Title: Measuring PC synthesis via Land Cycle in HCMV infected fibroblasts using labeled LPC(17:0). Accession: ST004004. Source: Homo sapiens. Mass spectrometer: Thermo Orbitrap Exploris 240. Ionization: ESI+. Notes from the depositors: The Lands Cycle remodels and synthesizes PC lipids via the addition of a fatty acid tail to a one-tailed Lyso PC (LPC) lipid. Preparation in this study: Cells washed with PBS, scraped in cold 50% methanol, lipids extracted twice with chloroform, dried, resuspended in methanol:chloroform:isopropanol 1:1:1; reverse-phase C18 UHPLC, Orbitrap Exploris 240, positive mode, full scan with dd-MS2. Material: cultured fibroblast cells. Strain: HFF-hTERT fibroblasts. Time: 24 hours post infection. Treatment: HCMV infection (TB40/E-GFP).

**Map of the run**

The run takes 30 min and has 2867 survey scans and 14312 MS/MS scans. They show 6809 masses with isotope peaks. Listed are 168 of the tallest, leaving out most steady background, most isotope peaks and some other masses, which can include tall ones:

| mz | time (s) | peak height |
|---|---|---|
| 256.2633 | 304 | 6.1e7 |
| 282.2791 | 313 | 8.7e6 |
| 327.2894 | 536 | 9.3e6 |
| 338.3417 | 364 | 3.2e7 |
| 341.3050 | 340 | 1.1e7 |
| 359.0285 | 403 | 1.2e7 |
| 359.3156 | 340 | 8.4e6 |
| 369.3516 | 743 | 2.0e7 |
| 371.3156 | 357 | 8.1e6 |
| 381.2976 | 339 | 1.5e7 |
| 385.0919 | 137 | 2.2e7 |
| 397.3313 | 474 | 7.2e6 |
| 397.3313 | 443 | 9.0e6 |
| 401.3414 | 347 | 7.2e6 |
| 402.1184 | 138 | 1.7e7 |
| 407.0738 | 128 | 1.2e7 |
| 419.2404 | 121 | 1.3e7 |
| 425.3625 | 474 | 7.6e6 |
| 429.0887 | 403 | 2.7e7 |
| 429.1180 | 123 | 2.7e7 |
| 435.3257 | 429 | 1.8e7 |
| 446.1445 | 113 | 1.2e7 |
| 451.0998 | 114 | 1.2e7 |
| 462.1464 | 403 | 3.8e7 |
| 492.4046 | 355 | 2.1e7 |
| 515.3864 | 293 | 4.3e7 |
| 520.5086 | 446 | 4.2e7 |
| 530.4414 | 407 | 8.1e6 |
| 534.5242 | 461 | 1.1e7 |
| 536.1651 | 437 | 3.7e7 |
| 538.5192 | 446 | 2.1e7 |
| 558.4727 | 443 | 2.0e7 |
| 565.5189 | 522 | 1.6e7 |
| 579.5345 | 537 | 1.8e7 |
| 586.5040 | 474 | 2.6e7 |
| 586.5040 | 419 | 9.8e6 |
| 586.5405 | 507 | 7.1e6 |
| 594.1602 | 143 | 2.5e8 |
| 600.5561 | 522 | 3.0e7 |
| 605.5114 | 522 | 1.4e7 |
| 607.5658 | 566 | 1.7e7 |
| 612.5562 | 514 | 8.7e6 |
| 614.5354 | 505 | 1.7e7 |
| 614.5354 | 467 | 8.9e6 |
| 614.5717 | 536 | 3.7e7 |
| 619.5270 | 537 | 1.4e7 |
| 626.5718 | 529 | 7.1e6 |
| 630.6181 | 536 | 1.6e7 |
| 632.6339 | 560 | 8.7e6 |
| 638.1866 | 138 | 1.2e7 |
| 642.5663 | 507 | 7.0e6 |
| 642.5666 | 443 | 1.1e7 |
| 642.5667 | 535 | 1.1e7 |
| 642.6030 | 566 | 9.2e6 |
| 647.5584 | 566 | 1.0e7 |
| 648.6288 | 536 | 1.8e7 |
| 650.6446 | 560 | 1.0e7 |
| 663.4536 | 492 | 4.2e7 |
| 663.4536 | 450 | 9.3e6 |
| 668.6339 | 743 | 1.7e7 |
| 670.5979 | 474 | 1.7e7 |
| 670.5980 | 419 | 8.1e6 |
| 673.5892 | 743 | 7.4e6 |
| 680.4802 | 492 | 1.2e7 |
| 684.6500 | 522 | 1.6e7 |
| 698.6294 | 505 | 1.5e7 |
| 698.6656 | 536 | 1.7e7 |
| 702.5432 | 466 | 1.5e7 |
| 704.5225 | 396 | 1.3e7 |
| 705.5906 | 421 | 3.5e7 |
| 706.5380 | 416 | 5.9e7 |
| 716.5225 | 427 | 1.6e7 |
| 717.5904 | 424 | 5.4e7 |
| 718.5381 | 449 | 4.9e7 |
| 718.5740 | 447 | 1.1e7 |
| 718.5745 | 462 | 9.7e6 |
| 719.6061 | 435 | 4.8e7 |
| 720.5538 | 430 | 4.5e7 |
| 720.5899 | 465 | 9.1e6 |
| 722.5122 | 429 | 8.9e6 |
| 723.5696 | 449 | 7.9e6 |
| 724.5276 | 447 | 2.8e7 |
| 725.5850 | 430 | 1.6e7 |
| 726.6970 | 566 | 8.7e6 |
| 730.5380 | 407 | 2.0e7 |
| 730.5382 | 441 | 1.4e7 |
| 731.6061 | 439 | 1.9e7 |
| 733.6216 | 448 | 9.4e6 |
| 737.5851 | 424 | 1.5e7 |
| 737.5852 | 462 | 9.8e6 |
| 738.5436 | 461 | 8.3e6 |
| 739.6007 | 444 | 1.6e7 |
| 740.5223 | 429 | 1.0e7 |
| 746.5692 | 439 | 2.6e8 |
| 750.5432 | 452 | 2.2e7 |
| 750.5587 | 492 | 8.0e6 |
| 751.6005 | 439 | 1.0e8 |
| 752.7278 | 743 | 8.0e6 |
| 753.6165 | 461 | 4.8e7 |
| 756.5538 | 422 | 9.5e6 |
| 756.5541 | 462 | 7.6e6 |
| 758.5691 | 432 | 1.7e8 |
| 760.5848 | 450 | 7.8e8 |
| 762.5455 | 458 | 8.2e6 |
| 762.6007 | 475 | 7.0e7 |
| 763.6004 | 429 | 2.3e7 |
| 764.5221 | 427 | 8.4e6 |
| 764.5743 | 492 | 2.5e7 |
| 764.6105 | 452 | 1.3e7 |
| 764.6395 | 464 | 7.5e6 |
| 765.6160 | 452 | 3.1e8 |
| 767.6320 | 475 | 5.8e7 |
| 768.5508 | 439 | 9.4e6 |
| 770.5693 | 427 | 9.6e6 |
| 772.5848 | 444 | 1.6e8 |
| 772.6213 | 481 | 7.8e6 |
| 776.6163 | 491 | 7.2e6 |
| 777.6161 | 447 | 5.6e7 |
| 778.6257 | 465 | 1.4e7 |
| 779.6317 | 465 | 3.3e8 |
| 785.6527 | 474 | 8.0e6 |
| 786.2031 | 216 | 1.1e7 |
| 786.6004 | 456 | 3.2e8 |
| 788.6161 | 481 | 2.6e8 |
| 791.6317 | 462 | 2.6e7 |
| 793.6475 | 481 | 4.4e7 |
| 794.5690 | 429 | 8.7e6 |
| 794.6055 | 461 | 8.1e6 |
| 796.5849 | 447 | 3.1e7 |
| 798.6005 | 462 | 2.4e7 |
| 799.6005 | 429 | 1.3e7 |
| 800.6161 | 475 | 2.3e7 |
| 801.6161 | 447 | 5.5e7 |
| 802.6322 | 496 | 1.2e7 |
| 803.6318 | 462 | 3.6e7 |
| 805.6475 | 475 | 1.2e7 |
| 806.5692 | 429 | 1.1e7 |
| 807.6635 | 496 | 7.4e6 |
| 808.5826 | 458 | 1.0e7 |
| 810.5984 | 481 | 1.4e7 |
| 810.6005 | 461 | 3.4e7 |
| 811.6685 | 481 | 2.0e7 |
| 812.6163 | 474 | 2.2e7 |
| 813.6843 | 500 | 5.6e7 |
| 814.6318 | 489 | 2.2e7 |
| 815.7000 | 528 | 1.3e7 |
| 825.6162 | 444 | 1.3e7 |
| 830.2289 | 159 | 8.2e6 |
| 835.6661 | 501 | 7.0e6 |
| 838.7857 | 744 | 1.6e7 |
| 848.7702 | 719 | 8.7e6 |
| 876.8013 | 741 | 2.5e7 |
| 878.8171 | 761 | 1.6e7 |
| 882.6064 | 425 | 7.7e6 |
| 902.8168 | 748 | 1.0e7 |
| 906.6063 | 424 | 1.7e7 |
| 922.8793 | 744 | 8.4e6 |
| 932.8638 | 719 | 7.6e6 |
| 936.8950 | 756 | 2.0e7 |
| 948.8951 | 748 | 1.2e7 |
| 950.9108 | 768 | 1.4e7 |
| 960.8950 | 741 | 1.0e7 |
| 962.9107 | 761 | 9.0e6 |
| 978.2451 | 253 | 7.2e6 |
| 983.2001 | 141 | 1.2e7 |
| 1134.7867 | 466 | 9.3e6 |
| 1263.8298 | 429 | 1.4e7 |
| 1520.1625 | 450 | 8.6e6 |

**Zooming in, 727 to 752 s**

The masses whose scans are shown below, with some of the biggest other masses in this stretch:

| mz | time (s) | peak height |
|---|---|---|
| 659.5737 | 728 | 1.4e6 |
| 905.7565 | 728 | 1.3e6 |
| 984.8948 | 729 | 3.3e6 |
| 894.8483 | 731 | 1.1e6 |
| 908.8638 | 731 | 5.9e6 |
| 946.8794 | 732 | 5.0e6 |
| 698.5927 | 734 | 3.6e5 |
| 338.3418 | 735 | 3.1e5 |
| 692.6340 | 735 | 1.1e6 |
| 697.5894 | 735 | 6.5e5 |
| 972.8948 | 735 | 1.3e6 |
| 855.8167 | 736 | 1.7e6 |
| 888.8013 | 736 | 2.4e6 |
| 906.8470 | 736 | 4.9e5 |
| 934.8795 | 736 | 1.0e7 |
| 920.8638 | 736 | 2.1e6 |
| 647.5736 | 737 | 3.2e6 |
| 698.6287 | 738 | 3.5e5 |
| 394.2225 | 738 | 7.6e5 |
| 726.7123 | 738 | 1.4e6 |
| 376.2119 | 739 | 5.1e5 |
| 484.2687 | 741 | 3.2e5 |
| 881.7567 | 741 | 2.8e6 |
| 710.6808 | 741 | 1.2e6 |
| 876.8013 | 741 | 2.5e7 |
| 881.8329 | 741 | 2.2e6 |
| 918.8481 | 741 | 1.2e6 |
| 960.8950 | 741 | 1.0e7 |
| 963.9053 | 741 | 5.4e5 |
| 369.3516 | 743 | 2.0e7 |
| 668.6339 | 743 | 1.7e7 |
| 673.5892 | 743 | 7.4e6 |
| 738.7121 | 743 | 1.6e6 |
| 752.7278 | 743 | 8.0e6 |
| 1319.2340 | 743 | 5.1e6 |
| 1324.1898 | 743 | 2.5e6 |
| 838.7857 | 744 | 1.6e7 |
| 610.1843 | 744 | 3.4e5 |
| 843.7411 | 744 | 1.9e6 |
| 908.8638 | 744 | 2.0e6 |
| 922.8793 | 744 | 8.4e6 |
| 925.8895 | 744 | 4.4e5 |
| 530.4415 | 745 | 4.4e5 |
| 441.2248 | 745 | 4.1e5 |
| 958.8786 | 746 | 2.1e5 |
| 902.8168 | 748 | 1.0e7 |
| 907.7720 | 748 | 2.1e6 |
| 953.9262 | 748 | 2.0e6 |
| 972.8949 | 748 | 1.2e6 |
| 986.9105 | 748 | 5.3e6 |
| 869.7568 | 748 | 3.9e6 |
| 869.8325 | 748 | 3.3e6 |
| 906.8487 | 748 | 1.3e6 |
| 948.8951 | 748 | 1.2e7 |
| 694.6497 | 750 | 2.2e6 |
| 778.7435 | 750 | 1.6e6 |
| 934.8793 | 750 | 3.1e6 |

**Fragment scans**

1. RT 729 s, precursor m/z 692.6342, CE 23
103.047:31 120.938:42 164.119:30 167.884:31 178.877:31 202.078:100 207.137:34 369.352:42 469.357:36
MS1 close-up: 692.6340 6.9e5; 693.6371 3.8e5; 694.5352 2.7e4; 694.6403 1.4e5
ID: Ion formula probably C47H82NO2+.

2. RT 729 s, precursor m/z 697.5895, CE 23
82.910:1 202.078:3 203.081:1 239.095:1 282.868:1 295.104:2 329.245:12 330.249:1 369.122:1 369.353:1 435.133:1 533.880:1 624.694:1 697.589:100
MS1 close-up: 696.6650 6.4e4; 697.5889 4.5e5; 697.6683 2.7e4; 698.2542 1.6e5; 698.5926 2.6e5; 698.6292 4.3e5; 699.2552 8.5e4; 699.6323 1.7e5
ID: Ion formula probably C47H78NaO2+. (p = 0.60)

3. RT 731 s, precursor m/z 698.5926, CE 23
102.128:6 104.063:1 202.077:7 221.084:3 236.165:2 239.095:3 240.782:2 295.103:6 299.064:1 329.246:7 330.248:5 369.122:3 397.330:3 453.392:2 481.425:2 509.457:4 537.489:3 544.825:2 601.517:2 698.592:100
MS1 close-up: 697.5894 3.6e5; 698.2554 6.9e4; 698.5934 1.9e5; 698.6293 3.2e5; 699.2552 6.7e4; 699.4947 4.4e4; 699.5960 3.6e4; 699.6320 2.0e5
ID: Ion formula C47H78NaO2+; adduct and structure open. The selected precursor is its M+1 isotope peak. The spectrum may be mixed.

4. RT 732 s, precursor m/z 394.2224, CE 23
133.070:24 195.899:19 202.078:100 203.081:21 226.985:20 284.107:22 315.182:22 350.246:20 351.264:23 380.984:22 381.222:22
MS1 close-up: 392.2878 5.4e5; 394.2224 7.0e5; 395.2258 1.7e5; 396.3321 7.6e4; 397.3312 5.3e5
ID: Ion formula probably C21H32NO6+. This scan alone may not settle the call.

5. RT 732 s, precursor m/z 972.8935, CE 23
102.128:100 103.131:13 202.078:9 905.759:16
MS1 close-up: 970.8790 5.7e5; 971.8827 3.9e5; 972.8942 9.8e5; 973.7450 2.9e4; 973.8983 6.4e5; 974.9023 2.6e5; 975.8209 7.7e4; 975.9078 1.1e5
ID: Ion formula probably C62H118NO6+. This scan alone may not settle the call. (p = 0.72)

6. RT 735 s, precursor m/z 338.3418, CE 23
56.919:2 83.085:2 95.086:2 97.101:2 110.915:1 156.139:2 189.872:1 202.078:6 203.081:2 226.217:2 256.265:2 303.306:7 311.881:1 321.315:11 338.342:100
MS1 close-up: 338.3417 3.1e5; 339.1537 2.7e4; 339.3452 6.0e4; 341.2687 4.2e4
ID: Losses from the precursor: NH3 to 321.315. Ion formula C22H44NO+; adduct and structure open. This scan alone may not settle the call.

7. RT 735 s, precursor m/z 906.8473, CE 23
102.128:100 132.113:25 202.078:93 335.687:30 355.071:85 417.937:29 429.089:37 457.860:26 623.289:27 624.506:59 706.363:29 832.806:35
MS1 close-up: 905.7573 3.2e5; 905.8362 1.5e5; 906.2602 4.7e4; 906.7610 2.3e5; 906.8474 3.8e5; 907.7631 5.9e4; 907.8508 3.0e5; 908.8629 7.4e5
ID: Ion formula probably C57H112NO6+. This scan alone may not settle the call.

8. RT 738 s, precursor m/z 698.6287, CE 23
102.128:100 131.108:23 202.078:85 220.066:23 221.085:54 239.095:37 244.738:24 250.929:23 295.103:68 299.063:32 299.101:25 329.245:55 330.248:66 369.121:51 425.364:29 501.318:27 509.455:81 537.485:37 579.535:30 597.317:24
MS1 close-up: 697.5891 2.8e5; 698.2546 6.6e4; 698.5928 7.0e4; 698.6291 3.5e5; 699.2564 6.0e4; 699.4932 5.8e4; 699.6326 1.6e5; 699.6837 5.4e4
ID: Ion formula probably C42H84NO6+.

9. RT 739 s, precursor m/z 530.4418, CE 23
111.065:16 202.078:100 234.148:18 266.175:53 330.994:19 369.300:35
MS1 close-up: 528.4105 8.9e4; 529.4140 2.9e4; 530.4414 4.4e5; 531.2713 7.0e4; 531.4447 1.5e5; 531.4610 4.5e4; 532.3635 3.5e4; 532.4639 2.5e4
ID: Ion formula probably C30H60NO6+.

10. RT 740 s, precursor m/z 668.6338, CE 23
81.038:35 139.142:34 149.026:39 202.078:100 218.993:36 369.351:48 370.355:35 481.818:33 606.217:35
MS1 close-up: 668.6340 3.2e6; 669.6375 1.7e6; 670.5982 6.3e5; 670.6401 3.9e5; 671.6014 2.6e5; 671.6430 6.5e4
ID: Ion formula probably C45H82NO2+. Some main peaks are unassigned, so the spectrum may be mixed.

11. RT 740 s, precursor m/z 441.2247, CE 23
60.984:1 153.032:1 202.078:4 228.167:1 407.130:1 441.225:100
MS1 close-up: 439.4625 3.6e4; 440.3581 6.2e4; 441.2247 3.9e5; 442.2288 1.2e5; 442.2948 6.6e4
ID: Ion formula probably C24H34NaO6+. Another ion of the same compound would help confirm this. (p = 0.71)

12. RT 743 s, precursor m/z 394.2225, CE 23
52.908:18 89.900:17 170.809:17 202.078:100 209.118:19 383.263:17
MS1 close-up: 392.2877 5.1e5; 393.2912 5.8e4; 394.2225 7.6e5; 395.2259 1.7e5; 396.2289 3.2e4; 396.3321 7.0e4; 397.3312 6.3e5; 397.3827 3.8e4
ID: Ion formula probably C21H32NO6+. Another ion of the same compound would help confirm this. (p = 0.67)

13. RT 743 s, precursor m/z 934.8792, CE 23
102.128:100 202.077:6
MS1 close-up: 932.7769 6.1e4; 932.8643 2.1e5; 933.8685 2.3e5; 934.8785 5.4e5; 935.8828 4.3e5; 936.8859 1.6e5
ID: Ion formula probably C59H116NO6+. (p = 0.57)

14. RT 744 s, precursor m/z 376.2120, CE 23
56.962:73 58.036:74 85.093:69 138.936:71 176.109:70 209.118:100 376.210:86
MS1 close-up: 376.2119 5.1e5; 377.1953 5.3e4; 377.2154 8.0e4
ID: Ion formula probably C21H30NO5+. This scan alone may not settle the call. Some main peaks are unassigned, so the spectrum may be mixed.

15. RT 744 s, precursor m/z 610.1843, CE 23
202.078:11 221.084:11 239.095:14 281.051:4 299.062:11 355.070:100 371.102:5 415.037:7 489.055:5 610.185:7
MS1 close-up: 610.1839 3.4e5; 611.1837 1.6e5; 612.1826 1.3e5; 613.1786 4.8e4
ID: Likely siloxane background ion. (p = 0.95)

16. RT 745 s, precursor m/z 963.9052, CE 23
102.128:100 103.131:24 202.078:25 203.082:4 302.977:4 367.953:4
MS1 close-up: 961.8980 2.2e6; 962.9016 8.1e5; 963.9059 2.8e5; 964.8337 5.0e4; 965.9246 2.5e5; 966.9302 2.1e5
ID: Ion formula probably C60H119N2O6+. Another ion of the same compound would help confirm this. (p = 0.79)

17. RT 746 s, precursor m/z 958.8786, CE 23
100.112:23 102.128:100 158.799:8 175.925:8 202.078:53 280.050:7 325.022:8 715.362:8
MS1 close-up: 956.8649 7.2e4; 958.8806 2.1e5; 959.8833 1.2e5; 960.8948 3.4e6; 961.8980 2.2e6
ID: Ion formula probably C61H116NO6+. (p = 0.57)

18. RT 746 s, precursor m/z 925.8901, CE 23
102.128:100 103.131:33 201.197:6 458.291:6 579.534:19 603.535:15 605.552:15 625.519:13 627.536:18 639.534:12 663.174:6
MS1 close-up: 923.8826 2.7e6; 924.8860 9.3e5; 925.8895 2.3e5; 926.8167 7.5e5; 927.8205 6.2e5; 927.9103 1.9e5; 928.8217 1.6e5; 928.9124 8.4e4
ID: Ion formula probably C57H117N2O6+. Another ion of the same compound would help confirm this.

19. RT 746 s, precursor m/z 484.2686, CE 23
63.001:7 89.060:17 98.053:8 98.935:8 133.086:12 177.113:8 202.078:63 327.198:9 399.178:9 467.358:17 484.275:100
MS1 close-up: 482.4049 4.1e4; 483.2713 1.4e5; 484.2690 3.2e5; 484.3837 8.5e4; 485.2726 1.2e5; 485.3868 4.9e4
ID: No formula scored well. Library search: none.

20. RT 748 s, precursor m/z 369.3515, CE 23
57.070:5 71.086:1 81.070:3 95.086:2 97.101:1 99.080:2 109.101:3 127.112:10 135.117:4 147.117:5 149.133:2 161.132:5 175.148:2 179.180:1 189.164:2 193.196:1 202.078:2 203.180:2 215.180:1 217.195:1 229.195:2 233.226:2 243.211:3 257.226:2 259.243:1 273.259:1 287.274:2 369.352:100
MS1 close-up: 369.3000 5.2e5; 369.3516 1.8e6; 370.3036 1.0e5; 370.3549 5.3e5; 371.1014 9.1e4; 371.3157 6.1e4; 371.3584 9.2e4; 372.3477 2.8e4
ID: Elutes with scan 10, which has this ion among its fragments, so it may be a piece broken off in the ion source. From this scan alone: Ion formula C27H45+; adduct and structure open. (p = 1.00)

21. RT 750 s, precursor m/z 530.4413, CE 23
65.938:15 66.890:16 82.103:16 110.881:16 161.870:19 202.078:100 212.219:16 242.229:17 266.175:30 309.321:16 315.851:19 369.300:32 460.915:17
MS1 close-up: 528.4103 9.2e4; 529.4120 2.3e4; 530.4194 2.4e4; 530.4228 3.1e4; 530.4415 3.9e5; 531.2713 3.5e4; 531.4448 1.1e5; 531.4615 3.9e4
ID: Ion formula probably C30H60NO6+. This scan alone may not settle the call.

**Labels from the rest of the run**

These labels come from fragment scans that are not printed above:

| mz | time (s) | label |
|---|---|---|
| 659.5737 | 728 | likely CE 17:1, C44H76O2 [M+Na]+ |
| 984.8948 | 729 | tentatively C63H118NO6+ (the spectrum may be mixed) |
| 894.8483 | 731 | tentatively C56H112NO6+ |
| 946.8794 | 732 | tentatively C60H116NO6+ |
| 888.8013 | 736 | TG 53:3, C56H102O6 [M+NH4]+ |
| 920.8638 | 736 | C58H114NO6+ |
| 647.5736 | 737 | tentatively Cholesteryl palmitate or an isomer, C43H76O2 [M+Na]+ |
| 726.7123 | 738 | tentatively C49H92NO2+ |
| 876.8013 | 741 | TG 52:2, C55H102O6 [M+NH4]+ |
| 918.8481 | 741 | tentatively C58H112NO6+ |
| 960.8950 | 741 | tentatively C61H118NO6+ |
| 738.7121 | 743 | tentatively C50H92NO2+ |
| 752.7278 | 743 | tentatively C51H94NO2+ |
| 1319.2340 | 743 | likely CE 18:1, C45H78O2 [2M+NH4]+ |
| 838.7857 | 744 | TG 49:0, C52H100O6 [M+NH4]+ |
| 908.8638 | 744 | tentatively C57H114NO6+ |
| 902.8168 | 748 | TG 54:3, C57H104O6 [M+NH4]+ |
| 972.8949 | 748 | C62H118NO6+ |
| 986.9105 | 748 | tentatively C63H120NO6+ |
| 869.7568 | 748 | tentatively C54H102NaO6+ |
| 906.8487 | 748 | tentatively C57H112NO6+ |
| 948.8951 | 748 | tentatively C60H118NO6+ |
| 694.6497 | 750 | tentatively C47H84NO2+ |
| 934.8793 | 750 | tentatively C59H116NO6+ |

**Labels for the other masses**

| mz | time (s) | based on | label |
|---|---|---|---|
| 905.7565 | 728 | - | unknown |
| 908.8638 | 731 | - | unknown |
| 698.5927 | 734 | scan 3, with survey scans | probably an isotope peak of 697.5894 |
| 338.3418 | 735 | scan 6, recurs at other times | probably C22H44NO+ (perhaps background, or a peak's tail) |
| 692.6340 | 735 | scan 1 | tentatively C47H82NO2+ |
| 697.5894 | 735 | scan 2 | tentatively C47H78NaO2+ |
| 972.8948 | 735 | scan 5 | tentatively C62H118NO6+ |
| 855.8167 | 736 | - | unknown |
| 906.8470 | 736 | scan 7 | tentatively C57H112NO6+ |
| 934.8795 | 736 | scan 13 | tentatively C59H116NO6+ |
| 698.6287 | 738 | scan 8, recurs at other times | tentatively C42H84NO6+ (perhaps background, or a peak's tail) |
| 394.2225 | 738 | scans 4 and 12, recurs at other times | tentatively C21H32NO6+ (perhaps background, or a peak's tail) |
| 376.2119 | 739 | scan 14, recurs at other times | tentatively C21H30NO5+ (the spectrum may be mixed) (perhaps background, or a peak's tail) |
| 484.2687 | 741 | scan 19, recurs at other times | unknown (perhaps background, or a peak's tail) |
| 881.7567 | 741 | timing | probably [M+Na]+ of the molecule that gives 876.8013 (TG 52:2) |
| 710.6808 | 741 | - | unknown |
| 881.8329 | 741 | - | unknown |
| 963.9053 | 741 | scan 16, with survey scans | probably an isotope peak of 960.8950, and not the ion that its scan alone suggests |
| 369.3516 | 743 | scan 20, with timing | C27H45+, probably an in-source fragment of the molecule that gives 668.6339 (tentatively C45H78O2) |
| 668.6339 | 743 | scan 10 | tentatively C45H82NO2+ (the spectrum may be mixed), which with 673.5892 and 369.3516 fits [M+NH4]+ of C45H78O2 |
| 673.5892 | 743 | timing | probably [M+Na]+ of the molecule that gives 668.6339 (tentatively C45H78O2) |
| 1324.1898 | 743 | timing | probably [2M+Na]+ of the molecule that gives 1319.2340 (likely CE 18:1) |
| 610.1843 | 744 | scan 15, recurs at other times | probably a siloxane background ion (perhaps background, or a peak's tail) |
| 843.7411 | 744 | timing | probably [M+Na]+ of the molecule that gives 838.7857 (TG 49:0) |
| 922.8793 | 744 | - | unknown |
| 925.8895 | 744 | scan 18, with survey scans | probably an isotope peak of 922.8793, and not the ion that its scan alone suggests |
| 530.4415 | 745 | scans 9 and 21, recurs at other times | tentatively C30H60NO6+ (perhaps background, or a peak's tail) |
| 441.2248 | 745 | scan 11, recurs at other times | tentatively C24H34NaO6+ (perhaps background, or a peak's tail) |
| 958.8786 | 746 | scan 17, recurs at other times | tentatively C61H116NO6+ (perhaps background, or a peak's tail) |
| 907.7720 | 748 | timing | probably [M+Na]+ of the molecule that gives 902.8168 (TG 54:3) |
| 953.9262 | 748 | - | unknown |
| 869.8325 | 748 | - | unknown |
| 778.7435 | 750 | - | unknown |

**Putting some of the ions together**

- At 741 s, 2 masses probably come from one molecule, TG 52:2 (C55H102O6): 876.8013 [M+NH4]+ and 881.7567 [M+Na]+.
- At 743 s, 3 masses probably come from one molecule, C45H78O2: 668.6339 [M+NH4]+, 673.5892 [M+Na]+ and 369.3516 fragment.
- At 743 s, 2 masses probably come from one molecule, likely CE 18:1 (C45H78O2): 1319.2340 [2M+NH4]+ and 1324.1898 [2M+Na]+.
- At 744 s, 2 masses probably come from one molecule, TG 49:0 (C52H100O6): 838.7857 [M+NH4]+ and 843.7411 [M+Na]+.
- At 748 s, 2 masses probably come from one molecule, TG 54:3 (C57H104O6): 902.8168 [M+NH4]+ and 907.7720 [M+Na]+.